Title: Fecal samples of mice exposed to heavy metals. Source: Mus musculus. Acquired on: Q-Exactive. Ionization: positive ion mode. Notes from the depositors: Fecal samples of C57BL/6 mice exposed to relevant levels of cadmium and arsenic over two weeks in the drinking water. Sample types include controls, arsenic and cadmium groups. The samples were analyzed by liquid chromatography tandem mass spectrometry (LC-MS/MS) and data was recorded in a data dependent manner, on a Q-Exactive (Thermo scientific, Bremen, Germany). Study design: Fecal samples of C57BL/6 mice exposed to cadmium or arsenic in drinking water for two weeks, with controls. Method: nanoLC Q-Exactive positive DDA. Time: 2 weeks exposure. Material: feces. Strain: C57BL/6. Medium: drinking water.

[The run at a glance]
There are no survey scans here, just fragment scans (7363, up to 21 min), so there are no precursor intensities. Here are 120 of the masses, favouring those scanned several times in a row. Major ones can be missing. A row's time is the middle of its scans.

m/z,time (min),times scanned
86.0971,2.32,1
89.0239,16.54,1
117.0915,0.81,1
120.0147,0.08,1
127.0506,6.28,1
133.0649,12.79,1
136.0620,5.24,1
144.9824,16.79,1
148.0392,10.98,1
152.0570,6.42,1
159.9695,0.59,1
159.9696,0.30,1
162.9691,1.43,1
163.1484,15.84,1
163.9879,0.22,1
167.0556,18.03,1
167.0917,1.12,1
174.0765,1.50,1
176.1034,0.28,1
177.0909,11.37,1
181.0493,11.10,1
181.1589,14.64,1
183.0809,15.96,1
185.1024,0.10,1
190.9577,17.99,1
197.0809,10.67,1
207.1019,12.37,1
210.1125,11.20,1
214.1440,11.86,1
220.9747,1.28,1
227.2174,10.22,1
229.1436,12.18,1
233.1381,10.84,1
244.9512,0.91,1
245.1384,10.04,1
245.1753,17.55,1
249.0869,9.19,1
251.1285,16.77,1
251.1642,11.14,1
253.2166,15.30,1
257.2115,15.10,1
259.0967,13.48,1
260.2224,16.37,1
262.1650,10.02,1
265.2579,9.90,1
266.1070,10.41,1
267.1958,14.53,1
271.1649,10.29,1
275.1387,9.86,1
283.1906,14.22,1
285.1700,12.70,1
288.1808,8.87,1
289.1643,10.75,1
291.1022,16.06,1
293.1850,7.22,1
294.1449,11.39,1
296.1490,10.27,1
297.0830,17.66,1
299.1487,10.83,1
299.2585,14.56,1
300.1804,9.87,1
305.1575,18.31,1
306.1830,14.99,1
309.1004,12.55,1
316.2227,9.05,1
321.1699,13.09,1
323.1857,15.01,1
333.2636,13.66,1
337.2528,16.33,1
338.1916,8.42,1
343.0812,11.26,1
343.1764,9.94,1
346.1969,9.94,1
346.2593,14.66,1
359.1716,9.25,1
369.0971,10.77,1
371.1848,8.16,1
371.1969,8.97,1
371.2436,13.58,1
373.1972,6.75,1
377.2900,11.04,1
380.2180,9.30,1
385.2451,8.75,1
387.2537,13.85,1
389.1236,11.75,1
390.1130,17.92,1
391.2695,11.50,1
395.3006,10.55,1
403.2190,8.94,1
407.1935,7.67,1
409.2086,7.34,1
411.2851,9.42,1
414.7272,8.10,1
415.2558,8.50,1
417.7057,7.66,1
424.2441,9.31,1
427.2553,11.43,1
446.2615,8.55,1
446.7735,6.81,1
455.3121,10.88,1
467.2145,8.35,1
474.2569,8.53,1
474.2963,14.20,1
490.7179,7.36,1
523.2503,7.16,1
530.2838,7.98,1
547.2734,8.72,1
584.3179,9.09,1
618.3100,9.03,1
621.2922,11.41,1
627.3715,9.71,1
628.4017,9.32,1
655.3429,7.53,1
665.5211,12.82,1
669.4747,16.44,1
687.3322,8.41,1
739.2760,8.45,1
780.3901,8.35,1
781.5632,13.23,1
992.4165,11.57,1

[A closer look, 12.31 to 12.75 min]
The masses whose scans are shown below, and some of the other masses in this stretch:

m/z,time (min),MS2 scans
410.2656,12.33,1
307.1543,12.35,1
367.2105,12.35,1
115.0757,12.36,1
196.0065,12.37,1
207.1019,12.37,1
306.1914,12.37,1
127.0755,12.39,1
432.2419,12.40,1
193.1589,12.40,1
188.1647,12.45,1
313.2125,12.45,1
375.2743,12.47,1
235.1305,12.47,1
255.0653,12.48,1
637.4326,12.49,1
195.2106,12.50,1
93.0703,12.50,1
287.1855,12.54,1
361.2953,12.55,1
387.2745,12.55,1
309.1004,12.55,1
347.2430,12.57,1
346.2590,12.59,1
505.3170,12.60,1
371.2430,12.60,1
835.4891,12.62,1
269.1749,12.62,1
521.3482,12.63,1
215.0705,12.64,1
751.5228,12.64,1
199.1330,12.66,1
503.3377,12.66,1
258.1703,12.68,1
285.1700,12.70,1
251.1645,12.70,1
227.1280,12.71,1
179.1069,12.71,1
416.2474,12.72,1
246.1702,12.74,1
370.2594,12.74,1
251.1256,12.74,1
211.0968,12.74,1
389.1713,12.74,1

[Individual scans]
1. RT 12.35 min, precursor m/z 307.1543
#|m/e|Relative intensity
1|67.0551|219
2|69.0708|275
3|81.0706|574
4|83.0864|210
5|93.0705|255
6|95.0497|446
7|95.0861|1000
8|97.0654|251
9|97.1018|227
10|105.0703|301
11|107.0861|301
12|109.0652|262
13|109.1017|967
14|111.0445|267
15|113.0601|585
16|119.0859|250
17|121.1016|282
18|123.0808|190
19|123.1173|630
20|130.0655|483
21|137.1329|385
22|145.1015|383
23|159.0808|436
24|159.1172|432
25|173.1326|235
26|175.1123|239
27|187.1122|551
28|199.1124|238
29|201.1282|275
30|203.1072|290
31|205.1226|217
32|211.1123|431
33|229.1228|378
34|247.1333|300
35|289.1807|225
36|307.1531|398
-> Mass differences fit C2H4O2 to 247.1333, C5H8O4 to 175.1123, C6H10O5 to 145.1015. Likely formula C17H22O5 ([M+H]+, ion C17H23O5+). Estimated probability 0.85.

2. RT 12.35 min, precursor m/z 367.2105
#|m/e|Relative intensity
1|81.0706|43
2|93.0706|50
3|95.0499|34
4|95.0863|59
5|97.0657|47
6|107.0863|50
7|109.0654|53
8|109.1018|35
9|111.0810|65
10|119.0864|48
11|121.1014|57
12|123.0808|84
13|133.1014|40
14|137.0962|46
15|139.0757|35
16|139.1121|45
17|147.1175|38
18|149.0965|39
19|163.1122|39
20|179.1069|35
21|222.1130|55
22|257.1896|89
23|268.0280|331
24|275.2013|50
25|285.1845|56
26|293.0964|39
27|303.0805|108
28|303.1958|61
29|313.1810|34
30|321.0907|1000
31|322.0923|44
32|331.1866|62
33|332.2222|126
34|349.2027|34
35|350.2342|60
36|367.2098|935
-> Low-mass fragments fit 121.1014 C9H13+, 111.0810 C7H11O+, 109.0654 C7H9O+, 95.0863 C7H11+, 93.0706 C7H9+. No formula scored well. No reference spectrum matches.

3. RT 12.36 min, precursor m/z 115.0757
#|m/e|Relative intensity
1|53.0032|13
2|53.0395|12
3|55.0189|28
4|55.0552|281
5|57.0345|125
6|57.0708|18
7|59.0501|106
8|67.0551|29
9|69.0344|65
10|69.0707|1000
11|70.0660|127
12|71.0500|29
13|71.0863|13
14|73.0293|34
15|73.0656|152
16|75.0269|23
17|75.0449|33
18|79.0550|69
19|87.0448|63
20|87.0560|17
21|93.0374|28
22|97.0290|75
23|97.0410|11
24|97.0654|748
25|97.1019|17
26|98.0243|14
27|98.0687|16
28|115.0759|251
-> Mass differences fit H2O to 97.0654, C2H2O to 73.0656, CH2O2 to 69.0707, C2H4O2 to 55.0552. Low-mass fragments fit 97.0654 C6H9O+, 73.0656 C4H9O+, 70.0660 C4H8N+, 69.0707 C5H9+, 55.0552 C4H7+. No formula scored well. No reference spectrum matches.

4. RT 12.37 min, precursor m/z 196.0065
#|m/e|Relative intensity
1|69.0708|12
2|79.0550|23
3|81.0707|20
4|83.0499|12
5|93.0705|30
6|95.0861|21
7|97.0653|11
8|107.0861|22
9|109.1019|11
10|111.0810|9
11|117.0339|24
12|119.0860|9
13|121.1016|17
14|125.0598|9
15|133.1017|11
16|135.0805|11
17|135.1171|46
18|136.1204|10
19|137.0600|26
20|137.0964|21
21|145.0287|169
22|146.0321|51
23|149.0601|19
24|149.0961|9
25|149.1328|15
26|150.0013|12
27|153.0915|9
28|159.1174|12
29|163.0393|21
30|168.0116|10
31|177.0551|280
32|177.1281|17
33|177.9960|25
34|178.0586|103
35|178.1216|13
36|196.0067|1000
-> No formula scored well. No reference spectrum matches.

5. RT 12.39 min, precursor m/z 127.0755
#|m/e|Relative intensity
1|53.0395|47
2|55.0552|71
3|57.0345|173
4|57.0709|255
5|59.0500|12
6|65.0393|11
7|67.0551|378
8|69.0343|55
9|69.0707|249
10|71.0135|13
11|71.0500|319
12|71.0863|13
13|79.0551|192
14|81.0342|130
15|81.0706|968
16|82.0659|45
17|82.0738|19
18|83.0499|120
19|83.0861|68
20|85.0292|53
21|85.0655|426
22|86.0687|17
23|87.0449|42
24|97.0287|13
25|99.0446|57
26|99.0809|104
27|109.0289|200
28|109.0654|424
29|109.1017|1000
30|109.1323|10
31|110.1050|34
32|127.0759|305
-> Mass differences fit H2O to 109.0654, C2H2O to 85.0655, CH2O2 to 81.0706, C2H4O2 to 67.0551. Likely formula C7H10O2 ([M+H]+, ion C7H11O2+). Estimated probability 0.88.

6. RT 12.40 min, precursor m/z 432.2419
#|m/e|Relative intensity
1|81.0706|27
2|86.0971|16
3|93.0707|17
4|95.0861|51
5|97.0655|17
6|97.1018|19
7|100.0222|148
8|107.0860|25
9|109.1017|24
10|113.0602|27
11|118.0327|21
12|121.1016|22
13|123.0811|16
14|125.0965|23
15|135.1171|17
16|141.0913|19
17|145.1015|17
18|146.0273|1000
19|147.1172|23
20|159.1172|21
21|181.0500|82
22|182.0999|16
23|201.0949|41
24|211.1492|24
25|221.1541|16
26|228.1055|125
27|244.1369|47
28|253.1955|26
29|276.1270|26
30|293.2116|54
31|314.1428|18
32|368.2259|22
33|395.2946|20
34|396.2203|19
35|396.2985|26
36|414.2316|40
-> Likely formula C21H37NO6S ([M+H]+, ion C21H38NO6S+). This scan alone may not settle the call. Estimated probability 0.82.

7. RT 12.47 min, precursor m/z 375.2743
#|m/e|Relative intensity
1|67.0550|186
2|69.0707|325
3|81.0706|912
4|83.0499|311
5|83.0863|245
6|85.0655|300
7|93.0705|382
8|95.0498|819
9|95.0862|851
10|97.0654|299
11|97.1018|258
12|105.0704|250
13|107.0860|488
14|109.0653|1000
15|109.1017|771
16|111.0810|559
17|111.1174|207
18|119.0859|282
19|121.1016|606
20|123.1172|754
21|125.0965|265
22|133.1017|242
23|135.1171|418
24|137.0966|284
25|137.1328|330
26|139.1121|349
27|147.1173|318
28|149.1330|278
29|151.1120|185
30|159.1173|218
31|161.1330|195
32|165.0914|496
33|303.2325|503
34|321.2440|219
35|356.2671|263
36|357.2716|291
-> Mass differences fit 3 H2O to 321.2440. Likely formula C20H38O6 ([M+H]+, ion C20H39O6+). Estimated probability 0.83.

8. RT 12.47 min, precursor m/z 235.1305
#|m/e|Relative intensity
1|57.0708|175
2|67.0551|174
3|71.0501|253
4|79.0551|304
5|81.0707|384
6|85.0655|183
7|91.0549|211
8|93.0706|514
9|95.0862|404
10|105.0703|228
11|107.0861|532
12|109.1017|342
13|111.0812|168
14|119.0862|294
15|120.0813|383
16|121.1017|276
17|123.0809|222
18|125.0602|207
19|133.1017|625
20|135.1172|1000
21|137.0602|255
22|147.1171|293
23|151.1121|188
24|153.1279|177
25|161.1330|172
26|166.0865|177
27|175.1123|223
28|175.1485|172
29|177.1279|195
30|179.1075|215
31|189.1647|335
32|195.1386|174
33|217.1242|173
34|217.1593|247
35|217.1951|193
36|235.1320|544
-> Low-mass fragments fit 135.1172 C10H15+, 107.0861 C8H11+, 95.0862 C7H11+, 93.0706 C7H9+, 81.0707 C6H9+. No formula scored well. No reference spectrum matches.

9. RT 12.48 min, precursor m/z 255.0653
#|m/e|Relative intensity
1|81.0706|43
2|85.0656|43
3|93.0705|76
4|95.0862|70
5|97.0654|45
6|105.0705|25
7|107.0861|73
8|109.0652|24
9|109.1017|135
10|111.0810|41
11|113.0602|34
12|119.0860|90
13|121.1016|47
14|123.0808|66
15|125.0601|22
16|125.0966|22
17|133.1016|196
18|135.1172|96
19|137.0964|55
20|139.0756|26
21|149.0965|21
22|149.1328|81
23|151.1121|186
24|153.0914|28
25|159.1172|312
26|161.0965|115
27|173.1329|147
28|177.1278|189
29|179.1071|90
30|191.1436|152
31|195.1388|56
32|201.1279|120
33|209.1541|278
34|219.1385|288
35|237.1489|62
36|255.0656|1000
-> Best ion formula, uncertain: C15H11O4+. This ion alone may not settle the call. Some main peaks are unassigned, so the spectrum may be mixed.

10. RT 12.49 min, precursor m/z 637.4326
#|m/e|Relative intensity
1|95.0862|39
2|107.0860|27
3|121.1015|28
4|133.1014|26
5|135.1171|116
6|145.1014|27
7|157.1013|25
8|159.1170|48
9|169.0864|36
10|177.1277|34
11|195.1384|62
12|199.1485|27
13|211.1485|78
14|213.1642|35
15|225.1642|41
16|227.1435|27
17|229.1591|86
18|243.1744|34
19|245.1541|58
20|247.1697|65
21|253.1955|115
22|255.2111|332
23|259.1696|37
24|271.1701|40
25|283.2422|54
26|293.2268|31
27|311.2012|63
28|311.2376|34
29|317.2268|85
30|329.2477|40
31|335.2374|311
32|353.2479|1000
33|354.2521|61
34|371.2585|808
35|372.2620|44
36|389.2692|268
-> Best ion formula, uncertain: C36H61O9+. Estimated probability 0.56.

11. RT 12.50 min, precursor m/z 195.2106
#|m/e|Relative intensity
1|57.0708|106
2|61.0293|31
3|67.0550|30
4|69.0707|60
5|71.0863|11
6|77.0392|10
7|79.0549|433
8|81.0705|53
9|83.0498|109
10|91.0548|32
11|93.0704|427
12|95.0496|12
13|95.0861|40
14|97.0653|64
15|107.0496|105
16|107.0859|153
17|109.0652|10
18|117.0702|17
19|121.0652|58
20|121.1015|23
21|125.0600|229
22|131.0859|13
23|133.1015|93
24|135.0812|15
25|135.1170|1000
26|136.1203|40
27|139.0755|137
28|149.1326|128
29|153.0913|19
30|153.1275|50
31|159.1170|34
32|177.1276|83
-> Low-mass fragments fit 81.0705 C6H9+, 69.0707 C5H9+, 57.0708 C4H9+. No formula scored well. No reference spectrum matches.

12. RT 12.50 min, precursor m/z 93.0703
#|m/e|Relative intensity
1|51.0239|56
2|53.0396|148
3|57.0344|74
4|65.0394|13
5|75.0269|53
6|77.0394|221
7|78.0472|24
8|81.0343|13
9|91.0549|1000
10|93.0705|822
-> Composition C7H9+; not identified further.

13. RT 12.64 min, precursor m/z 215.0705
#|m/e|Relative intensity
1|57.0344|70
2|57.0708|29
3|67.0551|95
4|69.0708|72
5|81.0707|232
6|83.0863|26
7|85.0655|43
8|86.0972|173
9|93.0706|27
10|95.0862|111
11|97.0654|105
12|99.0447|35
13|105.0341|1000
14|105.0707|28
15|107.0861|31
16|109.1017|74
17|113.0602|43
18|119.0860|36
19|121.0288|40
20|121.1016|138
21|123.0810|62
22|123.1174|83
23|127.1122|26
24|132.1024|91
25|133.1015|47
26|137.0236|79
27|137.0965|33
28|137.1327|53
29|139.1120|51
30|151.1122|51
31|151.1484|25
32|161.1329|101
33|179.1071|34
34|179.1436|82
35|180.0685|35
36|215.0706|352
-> Low-mass fragments fit 95.0862 C7H11+, 86.0972 C5H12N+, 81.0707 C6H9+, 69.0708 C5H9+, 67.0551 C5H7+. Commonly read as 86.0972 (leucine or isoleucine immonium), though other structures fit. No formula scored well. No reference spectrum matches.

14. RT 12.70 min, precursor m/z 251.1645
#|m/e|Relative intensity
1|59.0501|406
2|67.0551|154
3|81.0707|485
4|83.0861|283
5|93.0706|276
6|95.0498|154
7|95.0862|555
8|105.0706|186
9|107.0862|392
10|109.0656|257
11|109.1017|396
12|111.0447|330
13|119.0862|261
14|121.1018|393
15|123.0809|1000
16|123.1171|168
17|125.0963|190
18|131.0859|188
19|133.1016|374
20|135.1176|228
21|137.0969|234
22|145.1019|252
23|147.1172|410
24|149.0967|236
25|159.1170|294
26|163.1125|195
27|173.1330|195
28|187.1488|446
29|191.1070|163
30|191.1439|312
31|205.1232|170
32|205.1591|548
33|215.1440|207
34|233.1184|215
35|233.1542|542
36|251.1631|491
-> Likely formula C15H22O3 ([M+H]+, ion C15H23O3+). Estimated probability 0.75.

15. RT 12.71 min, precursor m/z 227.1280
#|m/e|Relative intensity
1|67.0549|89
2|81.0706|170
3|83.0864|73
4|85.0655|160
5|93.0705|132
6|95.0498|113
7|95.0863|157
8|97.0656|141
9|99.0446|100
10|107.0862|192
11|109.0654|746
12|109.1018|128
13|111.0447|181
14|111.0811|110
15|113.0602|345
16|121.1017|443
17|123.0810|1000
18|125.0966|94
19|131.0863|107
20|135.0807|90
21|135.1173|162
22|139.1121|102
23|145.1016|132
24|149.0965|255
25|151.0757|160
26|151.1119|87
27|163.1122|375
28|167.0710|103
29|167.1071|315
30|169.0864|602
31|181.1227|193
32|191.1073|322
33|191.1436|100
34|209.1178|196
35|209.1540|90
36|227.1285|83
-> Composition C12H19O4+; not identified further. Estimated probability 1.00.

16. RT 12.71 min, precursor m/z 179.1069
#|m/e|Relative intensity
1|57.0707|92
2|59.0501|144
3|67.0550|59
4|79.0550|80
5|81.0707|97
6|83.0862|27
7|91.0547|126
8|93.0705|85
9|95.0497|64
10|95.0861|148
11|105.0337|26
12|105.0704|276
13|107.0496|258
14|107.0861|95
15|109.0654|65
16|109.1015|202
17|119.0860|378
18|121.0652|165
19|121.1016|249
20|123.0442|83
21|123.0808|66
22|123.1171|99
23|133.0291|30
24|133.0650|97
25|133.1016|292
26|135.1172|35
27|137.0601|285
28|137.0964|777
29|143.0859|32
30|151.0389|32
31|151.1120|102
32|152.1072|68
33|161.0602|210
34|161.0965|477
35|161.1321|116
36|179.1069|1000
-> Composition C11H15O2+; not identified further. Estimated probability 1.00.

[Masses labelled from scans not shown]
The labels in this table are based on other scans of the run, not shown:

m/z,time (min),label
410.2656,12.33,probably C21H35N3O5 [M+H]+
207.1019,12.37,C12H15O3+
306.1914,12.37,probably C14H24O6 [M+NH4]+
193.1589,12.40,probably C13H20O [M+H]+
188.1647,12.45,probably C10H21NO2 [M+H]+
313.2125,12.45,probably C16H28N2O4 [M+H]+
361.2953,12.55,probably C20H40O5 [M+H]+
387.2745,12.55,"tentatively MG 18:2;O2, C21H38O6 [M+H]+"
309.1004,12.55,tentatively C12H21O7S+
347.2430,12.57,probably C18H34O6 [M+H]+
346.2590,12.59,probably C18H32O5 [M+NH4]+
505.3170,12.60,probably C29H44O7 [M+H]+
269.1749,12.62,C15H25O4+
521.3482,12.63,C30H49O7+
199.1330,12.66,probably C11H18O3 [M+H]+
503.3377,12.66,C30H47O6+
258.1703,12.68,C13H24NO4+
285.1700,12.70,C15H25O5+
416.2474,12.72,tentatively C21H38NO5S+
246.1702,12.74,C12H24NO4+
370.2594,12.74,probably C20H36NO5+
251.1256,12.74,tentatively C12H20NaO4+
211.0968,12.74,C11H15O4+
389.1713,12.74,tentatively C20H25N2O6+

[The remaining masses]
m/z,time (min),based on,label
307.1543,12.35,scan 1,probably C17H22O5 [M+H]+
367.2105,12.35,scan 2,unlabelled
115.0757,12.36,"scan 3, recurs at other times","unlabelled (perhaps background, or a peak's tail)"
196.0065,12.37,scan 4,unlabelled
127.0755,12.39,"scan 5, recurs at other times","probably C7H10O2 [M+H]+ (perhaps background, or a peak's tail)"
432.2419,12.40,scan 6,probably C21H37NO6S [M+H]+
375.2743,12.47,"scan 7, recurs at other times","probably C20H38O6 [M+H]+ (perhaps background, or a peak's tail)"
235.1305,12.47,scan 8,unlabelled
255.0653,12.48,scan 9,tentatively C15H11O4+ (the spectrum may be mixed)
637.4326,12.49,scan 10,tentatively C36H61O9+
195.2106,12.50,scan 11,unlabelled
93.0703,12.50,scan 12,probably C7H9+
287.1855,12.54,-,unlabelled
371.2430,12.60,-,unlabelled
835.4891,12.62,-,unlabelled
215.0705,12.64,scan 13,unlabelled
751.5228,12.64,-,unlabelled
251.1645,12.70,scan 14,probably C15H22O3 [M+H]+
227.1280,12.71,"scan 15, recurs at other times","C12H19O4+ (perhaps background, or a peak's tail)"
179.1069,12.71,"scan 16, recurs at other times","C11H15O2+ (perhaps background, or a peak's tail)"